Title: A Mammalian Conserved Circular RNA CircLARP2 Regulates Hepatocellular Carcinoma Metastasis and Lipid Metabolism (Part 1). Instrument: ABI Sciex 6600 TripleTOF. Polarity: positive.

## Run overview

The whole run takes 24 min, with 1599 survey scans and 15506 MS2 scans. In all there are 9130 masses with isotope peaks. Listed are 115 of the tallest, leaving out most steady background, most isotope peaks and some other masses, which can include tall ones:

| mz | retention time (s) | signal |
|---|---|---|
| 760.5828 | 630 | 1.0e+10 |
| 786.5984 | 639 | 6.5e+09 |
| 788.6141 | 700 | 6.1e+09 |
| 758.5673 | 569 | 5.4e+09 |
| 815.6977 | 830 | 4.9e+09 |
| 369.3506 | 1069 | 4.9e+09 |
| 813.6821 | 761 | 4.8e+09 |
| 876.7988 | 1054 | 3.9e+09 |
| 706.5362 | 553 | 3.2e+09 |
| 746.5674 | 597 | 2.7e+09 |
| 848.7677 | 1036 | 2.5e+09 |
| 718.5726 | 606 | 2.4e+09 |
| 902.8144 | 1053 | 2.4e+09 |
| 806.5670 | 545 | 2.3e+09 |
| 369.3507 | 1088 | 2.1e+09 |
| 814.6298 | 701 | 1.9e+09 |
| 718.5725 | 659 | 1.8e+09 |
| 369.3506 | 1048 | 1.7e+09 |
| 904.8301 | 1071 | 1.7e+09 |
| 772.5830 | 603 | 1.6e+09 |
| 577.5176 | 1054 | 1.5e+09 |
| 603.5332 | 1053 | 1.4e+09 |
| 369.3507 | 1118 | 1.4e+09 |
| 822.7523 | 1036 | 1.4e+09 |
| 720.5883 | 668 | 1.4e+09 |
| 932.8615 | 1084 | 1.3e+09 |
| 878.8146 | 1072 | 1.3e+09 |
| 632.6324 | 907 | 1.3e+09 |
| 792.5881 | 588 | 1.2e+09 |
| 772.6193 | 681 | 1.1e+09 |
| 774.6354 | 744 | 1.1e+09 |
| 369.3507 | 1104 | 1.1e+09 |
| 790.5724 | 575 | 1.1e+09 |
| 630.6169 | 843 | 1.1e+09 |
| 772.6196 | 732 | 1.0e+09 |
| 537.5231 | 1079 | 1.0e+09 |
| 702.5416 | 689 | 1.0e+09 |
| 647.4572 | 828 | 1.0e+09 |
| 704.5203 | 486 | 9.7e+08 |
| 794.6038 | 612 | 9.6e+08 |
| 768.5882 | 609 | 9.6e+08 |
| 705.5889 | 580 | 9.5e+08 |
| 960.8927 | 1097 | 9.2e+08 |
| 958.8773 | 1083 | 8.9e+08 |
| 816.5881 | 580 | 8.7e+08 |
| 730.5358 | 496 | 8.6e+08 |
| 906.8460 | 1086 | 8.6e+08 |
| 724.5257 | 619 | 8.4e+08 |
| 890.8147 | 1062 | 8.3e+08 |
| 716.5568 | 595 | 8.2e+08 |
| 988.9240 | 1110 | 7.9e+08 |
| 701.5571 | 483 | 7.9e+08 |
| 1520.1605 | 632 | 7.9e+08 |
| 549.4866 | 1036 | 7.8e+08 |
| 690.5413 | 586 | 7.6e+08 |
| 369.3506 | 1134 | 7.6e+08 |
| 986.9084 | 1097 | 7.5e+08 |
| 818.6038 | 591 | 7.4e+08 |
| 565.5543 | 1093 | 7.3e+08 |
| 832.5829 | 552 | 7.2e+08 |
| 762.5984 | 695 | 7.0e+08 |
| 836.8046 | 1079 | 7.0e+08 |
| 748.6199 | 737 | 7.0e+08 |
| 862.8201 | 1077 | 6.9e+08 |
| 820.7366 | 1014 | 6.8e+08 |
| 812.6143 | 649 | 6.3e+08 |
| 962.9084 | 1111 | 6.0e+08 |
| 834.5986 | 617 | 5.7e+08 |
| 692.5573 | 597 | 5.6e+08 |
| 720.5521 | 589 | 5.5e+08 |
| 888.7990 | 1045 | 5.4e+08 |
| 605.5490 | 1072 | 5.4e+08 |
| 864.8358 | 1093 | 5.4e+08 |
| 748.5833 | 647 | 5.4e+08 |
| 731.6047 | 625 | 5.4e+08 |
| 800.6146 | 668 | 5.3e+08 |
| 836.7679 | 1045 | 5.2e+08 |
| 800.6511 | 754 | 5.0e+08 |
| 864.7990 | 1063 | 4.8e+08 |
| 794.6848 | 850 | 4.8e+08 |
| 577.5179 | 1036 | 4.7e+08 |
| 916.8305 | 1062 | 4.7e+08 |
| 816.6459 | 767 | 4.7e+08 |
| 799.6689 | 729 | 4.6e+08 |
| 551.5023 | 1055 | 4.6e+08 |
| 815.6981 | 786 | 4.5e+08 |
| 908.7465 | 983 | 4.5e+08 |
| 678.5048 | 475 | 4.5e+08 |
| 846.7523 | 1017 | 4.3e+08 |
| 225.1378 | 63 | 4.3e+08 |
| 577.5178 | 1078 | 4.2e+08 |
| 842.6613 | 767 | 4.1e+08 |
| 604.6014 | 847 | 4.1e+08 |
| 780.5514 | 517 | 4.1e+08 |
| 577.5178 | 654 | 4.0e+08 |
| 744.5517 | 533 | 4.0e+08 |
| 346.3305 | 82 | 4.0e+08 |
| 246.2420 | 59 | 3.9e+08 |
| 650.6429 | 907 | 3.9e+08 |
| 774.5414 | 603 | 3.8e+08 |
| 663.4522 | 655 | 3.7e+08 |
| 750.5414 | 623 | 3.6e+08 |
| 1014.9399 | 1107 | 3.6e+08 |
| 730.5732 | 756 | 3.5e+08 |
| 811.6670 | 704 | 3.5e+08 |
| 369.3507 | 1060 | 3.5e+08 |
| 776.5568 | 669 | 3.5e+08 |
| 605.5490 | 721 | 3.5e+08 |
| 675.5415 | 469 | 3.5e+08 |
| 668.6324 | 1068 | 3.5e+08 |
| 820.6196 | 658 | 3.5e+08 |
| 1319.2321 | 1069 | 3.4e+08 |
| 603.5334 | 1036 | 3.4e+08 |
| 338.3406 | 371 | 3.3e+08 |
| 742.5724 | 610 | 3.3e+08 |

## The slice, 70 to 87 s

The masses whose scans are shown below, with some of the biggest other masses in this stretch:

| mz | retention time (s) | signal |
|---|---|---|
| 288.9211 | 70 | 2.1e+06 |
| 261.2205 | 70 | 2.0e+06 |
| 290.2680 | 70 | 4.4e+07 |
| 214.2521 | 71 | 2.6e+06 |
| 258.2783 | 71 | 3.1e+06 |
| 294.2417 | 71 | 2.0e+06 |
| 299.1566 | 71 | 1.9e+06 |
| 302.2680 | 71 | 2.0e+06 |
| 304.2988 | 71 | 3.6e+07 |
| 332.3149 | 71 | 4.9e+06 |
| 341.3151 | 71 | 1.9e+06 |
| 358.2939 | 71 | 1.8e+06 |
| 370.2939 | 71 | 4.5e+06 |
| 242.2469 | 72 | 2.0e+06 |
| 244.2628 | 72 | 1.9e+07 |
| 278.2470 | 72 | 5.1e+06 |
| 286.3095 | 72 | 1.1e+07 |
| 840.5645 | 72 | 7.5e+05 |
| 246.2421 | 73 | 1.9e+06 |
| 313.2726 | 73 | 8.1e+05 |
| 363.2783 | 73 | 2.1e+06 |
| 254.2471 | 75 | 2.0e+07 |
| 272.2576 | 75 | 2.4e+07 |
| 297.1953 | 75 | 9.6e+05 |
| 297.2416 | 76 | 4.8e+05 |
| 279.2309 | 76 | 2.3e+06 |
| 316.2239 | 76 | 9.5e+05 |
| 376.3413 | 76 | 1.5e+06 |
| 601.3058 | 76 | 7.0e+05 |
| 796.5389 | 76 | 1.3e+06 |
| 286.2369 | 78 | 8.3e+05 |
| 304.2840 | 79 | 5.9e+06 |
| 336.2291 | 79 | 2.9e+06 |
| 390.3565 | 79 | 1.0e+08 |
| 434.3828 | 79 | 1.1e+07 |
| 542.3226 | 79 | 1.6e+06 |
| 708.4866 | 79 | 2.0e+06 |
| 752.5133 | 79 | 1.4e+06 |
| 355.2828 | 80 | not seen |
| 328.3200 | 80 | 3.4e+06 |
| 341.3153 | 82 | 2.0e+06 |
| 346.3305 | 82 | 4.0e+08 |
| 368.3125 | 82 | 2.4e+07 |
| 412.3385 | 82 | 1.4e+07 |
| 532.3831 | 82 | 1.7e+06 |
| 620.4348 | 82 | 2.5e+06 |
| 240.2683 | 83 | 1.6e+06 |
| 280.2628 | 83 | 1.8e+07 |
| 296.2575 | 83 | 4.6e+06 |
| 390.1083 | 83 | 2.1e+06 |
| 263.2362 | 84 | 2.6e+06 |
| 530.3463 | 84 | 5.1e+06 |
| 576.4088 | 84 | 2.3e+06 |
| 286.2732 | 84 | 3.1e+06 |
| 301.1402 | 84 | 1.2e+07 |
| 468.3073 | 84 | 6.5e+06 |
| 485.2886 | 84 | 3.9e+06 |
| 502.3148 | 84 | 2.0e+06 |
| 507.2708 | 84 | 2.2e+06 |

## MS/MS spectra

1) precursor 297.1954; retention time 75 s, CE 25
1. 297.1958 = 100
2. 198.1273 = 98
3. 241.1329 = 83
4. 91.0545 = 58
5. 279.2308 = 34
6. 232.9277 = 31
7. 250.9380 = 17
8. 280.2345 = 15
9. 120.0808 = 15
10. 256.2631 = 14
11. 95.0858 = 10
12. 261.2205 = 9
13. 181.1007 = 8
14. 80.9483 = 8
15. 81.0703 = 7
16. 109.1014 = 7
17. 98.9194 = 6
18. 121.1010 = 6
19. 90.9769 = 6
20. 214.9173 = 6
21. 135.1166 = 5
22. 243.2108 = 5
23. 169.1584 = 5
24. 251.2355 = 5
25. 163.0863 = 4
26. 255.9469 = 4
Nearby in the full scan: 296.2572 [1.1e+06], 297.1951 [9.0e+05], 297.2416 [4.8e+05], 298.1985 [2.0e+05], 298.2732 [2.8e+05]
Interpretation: Precursor loses C4H8 to 241.1329. Tentatively 1,1-dibenzyl-3-tert-butylurea, CC(C)(C)NC(=O)N(Cc1ccccc1)Cc1ccccc1 (C19H24N2O, [M+H]+). Class: Benzene and substituted derivatives.
Structure candidates for C19H24N2O [M+H]+, most likely first:
1,1-dibenzyl-3-tert-butylurea, CC(C)(C)NC(=O)N(Cc1ccccc1)Cc1ccccc1 0.69
something else 0.31

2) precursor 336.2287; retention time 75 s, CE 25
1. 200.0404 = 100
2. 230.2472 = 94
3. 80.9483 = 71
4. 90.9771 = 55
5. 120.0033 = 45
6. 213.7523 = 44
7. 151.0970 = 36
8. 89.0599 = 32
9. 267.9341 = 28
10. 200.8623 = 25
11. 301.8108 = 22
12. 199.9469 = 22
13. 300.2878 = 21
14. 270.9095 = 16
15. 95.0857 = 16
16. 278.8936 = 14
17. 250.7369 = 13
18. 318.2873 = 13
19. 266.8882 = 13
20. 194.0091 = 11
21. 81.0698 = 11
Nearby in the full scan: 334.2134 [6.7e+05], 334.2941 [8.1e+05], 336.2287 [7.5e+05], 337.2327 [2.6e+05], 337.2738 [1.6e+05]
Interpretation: Low-mass fragments fit 95.0857 C7H11+, 89.0599 C4H9O2+, 81.0698 C6H9+. Formula: undetermined. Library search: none.

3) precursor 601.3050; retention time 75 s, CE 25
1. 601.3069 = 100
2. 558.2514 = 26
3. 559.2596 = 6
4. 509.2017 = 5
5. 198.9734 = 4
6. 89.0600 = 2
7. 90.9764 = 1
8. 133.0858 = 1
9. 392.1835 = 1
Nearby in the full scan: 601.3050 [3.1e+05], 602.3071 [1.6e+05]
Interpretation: Precursor loses C3H6 to 559.2596. Low-mass fragments fit 89.0600 C4H9O2+. Formula: undetermined. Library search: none.

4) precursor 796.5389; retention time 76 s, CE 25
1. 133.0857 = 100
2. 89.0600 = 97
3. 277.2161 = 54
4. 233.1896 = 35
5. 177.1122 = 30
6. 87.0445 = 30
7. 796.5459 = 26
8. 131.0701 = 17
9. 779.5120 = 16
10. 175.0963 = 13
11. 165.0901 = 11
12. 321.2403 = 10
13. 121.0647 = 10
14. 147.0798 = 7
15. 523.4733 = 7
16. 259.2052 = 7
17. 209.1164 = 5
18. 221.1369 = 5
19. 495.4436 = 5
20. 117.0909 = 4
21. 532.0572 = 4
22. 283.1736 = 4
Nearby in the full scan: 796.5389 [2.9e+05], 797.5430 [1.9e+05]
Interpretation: C40H78NO14+; most likely C40H74O14 as [M+NH4]+. No structure assigned. Class: Benzene and substituted derivatives.
Structure candidates for C40H74O14 [M+NH4]+, most likely first:
Triton X-100.13, CC(C)(C)CC(C)(C)c1ccc(OCCOCCOCCOCCOCCOCCOCCOCCOCCOCCOCCOCCOCCO)cc1 0.48
CCCCCCCCc1ccc(OCCOCCOCCOCCOCCOCCOCCOCCOCCOCCOCCOCCOCCO)cc1 0.15
something else 0.37

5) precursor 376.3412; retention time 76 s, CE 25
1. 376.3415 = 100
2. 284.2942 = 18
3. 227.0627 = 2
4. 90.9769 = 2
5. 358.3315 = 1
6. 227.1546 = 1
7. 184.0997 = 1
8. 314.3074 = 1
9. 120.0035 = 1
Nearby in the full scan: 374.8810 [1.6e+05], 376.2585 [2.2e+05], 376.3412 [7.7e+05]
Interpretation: Formula candidates: C21H46NO4+, score 0.89. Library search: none.

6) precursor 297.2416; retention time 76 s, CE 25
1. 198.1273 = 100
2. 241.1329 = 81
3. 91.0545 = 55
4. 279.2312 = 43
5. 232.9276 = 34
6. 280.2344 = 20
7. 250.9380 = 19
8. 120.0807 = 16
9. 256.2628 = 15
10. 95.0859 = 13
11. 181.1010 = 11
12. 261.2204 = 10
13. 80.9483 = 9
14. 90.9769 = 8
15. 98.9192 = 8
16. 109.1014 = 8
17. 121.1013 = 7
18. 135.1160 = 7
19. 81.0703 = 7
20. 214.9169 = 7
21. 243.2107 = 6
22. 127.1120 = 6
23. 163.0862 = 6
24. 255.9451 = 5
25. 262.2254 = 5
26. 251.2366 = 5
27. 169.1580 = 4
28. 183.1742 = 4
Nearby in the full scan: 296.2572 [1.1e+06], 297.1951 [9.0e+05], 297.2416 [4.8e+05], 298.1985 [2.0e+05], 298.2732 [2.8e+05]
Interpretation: Precursor loses H2O to 279.2312. Low-mass fragments fit 121.1013 C9H13+, 109.1014 C8H13+, 95.0859 C7H11+, 91.0545 C7H7+, 81.0703 C6H9+. Formula: undetermined. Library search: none. The spectrum may be mixed.

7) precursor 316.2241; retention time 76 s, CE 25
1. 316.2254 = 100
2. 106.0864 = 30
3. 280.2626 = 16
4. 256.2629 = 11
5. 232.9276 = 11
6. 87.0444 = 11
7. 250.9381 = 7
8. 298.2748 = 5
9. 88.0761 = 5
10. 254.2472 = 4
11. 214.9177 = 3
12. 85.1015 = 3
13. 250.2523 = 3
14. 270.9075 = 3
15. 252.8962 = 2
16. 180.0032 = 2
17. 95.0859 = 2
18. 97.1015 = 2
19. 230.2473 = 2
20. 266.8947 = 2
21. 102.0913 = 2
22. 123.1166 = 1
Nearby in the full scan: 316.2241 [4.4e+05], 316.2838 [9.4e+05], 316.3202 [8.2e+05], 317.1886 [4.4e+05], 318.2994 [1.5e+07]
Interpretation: The ion is C18H31NNaO2+. Another ion of the same compound would help confirm this. The spectrum may be mixed.

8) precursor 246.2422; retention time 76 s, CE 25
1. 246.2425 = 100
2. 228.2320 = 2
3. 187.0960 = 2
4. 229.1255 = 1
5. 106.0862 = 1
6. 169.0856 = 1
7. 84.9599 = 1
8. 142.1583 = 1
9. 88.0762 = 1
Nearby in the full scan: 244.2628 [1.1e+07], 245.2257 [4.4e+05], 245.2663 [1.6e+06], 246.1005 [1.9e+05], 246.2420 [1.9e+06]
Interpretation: Precursor loses H2O to 228.2320. Tentative composition C14H32NO2+.

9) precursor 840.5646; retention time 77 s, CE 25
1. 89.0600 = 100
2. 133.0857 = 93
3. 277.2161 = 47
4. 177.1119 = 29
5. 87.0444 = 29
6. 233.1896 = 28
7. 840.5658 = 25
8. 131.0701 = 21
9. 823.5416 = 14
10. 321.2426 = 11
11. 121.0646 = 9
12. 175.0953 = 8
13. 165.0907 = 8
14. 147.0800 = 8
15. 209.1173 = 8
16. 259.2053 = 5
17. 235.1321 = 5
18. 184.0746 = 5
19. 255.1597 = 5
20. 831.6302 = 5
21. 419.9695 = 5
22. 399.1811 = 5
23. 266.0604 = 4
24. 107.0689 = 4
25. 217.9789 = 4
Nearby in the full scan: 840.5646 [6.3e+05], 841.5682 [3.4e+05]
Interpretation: Precursor loses NH3 to 823.5416. C42H82NO15+; most likely C42H78O15 as [M+NH4]+. No structure assigned.

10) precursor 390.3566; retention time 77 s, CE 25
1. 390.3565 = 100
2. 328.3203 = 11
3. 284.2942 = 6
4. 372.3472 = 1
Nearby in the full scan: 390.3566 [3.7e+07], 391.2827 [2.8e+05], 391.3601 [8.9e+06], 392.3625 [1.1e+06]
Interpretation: Tentative composition C22H48NO4+.
Structure candidates for C22H47NO4 [M+H]+, most likely first:
CCCCCCCCCCCCCCN(CCOCCO)CCOCCO 0.26
something else 0.74

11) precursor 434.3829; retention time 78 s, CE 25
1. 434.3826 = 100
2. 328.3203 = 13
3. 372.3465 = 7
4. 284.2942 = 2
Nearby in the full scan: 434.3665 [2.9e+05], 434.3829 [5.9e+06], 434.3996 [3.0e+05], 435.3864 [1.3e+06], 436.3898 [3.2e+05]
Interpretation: C24H52NO5+; most likely C24H51NO5 as [M+H]+. No structure assigned. Class: Organonitrogen compounds.
Structure candidates for C24H51NO5 [M+H]+, most likely first:
CCCCCCCCCCCCCCN(CCOCCO)CCOCCOCCO (in silico) 0.21
something else 0.79

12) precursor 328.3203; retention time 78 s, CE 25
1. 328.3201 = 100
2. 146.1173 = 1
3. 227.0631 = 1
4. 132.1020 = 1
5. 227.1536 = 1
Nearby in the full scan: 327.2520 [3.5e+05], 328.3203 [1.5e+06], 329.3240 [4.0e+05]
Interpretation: Comes out with scan 11, whose fragments include this mass, so it may be a piece formed before the scan. Without that clue: Tentative composition C20H42NO2+.

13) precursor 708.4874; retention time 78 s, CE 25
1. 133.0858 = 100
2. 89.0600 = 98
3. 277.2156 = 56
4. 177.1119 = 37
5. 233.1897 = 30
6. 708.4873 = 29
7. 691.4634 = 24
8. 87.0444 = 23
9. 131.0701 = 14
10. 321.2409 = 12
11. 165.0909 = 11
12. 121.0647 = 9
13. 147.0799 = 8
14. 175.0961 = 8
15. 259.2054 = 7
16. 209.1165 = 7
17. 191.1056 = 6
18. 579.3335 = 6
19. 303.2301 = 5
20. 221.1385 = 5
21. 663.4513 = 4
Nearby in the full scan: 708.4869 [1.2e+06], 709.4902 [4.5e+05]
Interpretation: Precursor loses NH3 to 691.4634. Tentatively Octoxynol-11, CC(C)(C)CC(C)(C)c1ccc(OCCOCCOCCOCCOCCOCCOCCOCCOCCOCCOCCO)cc1 (C36H66O12, [M+NH4]+).
Structure candidates for C36H66O12 [M+NH4]+, most likely first:
Octoxynol-11, CC(C)(C)CC(C)(C)c1ccc(OCCOCCOCCOCCOCCOCCOCCOCCOCCOCCOCCO)cc1 0.58
CCCCCCCCc1ccc(OCCOCCOCCOCCOCCOCCOCCOCCOCCOCCOCCO)cc1 0.08
something else 0.34

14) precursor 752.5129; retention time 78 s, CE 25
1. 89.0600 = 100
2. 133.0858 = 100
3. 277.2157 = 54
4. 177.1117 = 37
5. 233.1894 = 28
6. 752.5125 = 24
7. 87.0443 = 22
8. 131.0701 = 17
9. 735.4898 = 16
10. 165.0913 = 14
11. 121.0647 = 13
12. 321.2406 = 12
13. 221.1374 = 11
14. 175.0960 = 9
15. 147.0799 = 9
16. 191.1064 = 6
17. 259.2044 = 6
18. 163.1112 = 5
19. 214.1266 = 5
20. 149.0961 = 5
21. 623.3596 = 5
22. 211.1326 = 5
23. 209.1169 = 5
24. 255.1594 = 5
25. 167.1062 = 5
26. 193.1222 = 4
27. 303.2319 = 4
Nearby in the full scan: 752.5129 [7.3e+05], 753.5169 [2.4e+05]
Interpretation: C38H74NO13+; most likely C38H70O13 as [M+NH4]+. No structure assigned.
Structure candidates for C38H70O13 [M+NH4]+, most likely first:
CC(C)(C)CC(C)(C)c1ccc(OCCOCCOCCOCCOCCOCCOCCOCCOCCOCCOCCOCCO)cc1 0.48
CCCCCCCCc1ccc(OCCOCCOCCOCCOCCOCCOCCOCCOCCOCCOCCOCCO)cc1 0.12
something else 0.40

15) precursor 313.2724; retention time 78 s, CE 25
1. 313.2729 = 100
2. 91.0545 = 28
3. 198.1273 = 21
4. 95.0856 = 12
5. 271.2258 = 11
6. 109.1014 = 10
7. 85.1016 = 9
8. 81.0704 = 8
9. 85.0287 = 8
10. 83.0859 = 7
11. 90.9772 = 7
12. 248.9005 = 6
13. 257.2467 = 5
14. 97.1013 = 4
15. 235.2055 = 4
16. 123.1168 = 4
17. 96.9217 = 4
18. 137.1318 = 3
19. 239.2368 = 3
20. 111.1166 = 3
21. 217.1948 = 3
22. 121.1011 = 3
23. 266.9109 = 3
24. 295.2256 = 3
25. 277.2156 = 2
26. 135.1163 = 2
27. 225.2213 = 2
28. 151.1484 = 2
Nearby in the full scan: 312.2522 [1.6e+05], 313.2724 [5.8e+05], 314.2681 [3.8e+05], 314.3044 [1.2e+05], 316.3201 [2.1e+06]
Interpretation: Precursor loses C3H6 to 271.2258. Tentatively the lipid MG 16:0 (C19H38O4, [M+H-H2O]+).

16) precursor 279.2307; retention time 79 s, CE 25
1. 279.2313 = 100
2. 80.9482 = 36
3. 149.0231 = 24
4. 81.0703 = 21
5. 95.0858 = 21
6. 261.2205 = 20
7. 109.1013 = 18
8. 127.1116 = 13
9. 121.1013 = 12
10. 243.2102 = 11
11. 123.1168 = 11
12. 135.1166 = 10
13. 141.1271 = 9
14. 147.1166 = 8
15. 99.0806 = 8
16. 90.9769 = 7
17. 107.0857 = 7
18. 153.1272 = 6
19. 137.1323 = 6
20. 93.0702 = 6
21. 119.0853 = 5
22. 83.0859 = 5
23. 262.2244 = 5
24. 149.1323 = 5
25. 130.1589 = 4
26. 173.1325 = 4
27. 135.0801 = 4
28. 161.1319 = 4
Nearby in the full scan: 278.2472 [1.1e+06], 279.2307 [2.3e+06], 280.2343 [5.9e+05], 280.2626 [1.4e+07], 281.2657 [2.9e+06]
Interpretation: Precursor loses H2O to 261.2205, 2 H2O to 243.2102. The ion is C18H31O2+. Class: Fatty Acyls.

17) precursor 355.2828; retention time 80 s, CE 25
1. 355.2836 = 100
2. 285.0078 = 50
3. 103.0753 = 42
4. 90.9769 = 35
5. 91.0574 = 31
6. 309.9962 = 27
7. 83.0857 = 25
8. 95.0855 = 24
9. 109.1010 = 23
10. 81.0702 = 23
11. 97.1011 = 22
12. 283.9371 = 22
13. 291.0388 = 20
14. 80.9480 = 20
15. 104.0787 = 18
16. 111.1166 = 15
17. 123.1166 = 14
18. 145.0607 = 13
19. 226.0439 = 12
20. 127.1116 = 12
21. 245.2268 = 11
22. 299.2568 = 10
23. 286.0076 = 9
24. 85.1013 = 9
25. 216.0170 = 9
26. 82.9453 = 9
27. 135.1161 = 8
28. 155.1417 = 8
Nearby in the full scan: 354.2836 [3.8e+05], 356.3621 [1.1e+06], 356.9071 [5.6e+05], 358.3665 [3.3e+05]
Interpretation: Low-mass fragments fit 109.1010 C8H13+, 103.0753 C5H11O2+, 95.0855 C7H11+, 83.0857 C6H11+, 81.0702 C6H9+. Formula: undetermined. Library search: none.

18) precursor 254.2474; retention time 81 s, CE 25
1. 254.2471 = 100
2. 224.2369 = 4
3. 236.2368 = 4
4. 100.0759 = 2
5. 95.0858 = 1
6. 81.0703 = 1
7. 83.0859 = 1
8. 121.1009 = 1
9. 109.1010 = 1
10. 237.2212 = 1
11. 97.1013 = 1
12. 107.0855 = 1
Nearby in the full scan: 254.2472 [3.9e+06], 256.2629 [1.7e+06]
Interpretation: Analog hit: SPB 17:1;O2 | [M+H-H2O]+ | delta -14.0157 | -CH2. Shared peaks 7, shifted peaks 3. That gives C16H32NO+. The formula is firmer than the structure.

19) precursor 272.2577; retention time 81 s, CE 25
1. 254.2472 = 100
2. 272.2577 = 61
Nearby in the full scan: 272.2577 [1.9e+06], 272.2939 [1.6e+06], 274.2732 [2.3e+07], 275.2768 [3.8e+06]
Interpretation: Precursor loses H2O to 254.2472. C16H34NO2+; most likely C16H33NO2 as [M+H]+. No structure assigned.
Structure candidates for C16H33NO2 [M+H]+, most likely first:
CCCCCCCCCCCCN1CCOC(O)C1 (in silico) 0.11
something else 0.89

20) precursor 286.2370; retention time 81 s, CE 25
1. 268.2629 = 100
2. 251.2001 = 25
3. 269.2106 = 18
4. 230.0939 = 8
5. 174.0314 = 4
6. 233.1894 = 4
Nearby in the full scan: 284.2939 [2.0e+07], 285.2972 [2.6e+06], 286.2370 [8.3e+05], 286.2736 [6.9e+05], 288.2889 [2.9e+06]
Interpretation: Precursor loses NH3 to 269.2106, H2O + NH3 to 251.2001. Tentative composition C16H32NO3+.

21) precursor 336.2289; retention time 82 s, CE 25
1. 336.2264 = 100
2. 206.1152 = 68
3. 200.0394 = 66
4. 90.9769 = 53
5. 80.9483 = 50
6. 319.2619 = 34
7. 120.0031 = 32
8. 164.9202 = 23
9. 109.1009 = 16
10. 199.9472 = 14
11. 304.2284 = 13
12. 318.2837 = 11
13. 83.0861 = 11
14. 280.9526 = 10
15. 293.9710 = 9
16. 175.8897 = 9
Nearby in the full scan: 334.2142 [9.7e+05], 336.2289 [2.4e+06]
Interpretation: Low-mass fragments fit 109.1009 C8H13+, 83.0861 C6H11+. Formula: undetermined. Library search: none.

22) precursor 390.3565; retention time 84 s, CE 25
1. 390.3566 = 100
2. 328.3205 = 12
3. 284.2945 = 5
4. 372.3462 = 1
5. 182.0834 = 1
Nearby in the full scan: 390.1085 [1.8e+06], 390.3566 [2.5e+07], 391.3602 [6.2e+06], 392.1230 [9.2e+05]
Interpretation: Tentative composition C22H48NO4+.
Structure candidates for C22H47NO4 [M+H]+, most likely first:
CCCCCCCCCCCCCCN(CCOCCO)CCOCCO 0.26
something else 0.74

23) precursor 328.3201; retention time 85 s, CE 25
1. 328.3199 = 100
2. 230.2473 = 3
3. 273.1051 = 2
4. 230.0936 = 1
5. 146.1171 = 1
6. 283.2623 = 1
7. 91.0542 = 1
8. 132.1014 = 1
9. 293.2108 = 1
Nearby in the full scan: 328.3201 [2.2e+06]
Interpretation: Comes out with scan 11, whose fragments include this mass, so it may be a piece formed before the scan. From this scan alone: The ion is C20H42NO2+.

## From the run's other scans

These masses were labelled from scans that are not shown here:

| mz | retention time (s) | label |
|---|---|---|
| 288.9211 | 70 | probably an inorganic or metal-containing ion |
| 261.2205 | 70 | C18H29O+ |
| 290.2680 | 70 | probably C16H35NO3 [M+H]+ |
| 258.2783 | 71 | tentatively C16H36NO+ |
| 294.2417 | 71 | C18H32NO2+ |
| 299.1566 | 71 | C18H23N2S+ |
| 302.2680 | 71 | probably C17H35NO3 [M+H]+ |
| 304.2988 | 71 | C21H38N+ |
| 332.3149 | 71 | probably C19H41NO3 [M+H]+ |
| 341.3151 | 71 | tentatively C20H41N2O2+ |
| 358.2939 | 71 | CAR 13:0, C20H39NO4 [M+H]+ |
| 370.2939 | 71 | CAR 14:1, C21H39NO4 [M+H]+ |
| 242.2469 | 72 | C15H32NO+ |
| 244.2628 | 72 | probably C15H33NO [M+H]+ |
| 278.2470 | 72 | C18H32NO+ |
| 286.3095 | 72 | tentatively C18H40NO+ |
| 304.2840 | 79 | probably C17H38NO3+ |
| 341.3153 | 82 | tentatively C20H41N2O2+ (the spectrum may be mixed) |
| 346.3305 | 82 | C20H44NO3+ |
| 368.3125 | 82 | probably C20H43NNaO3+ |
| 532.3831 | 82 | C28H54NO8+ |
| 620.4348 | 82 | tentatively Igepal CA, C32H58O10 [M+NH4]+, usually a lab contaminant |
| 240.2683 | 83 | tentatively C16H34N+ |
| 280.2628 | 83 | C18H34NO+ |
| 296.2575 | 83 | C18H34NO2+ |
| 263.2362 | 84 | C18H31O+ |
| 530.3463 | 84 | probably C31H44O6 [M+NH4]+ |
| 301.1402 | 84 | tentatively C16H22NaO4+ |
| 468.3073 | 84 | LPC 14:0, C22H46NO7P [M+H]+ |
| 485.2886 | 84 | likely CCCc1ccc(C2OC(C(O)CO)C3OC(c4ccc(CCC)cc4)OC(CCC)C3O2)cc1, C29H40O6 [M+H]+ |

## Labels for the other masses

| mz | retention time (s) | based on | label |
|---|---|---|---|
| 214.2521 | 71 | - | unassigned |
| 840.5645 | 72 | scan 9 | probably C42H78O15 [M+NH4]+ |
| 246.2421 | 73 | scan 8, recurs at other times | tentatively C14H32NO2+ (perhaps background, or a peak's tail) |
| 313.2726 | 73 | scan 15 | tentatively MG 16:0, C19H38O4 [M+H-H2O]+ |
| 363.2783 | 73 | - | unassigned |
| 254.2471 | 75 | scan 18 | C16H32NO+ |
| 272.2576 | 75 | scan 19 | probably C16H33NO2 [M+H]+ |
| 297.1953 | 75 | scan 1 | tentatively 1,1-dibenzyl-3-tert-butylurea, C19H24N2O [M+H]+ |
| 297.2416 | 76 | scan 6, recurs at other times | unassigned (perhaps background, or a peak's tail) |
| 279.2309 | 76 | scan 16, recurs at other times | C18H31O2+ (perhaps background, or a peak's tail) |
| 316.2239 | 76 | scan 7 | probably C18H31NNaO2+ (the spectrum may be mixed) |
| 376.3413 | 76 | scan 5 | unassigned |
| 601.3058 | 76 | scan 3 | unassigned |
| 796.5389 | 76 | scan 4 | probably C40H74O14 [M+NH4]+ |
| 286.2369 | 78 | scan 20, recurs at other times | tentatively C16H32NO3+ (perhaps background, or a peak's tail) |
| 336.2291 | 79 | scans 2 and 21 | unassigned |
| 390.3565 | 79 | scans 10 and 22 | tentatively C22H48NO4+ |
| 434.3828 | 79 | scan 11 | probably C24H51NO5 [M+H]+ |
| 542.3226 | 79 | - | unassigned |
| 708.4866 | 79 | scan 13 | tentatively Octoxynol-11, C36H66O12 [M+NH4]+, usually a lab contaminant |
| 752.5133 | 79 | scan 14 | probably C38H70O13 [M+NH4]+ |
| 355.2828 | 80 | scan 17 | unassigned |
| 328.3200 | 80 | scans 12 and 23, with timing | C20H42NO2+, probably an in-source fragment of the molecule that gives 434.3828 (C24H51NO5) |
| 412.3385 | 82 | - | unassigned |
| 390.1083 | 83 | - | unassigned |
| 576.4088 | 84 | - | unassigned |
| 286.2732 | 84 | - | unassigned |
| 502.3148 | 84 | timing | probably [M+NH4]+ of the molecule that gives 485.2886 (C29H40O6) |
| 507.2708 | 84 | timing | probably [M+Na]+ of the molecule that gives 485.2886 (C29H40O6) |

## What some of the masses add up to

- At 79 s, 2 masses probably come from one molecule, C24H51NO5: 434.3828 [M+H]+ and 328.3200 fragment.
- At 84 s, 3 masses probably come from one molecule, likely CCCc1ccc(C2OC(C(O)CO)C3OC(c4ccc(CCC)cc4)OC(CCC)C3O2)cc1 (C29H40O6): 485.2886 [M+H]+, 507.2708 [M+Na]+ and 502.3148 [M+NH4]+.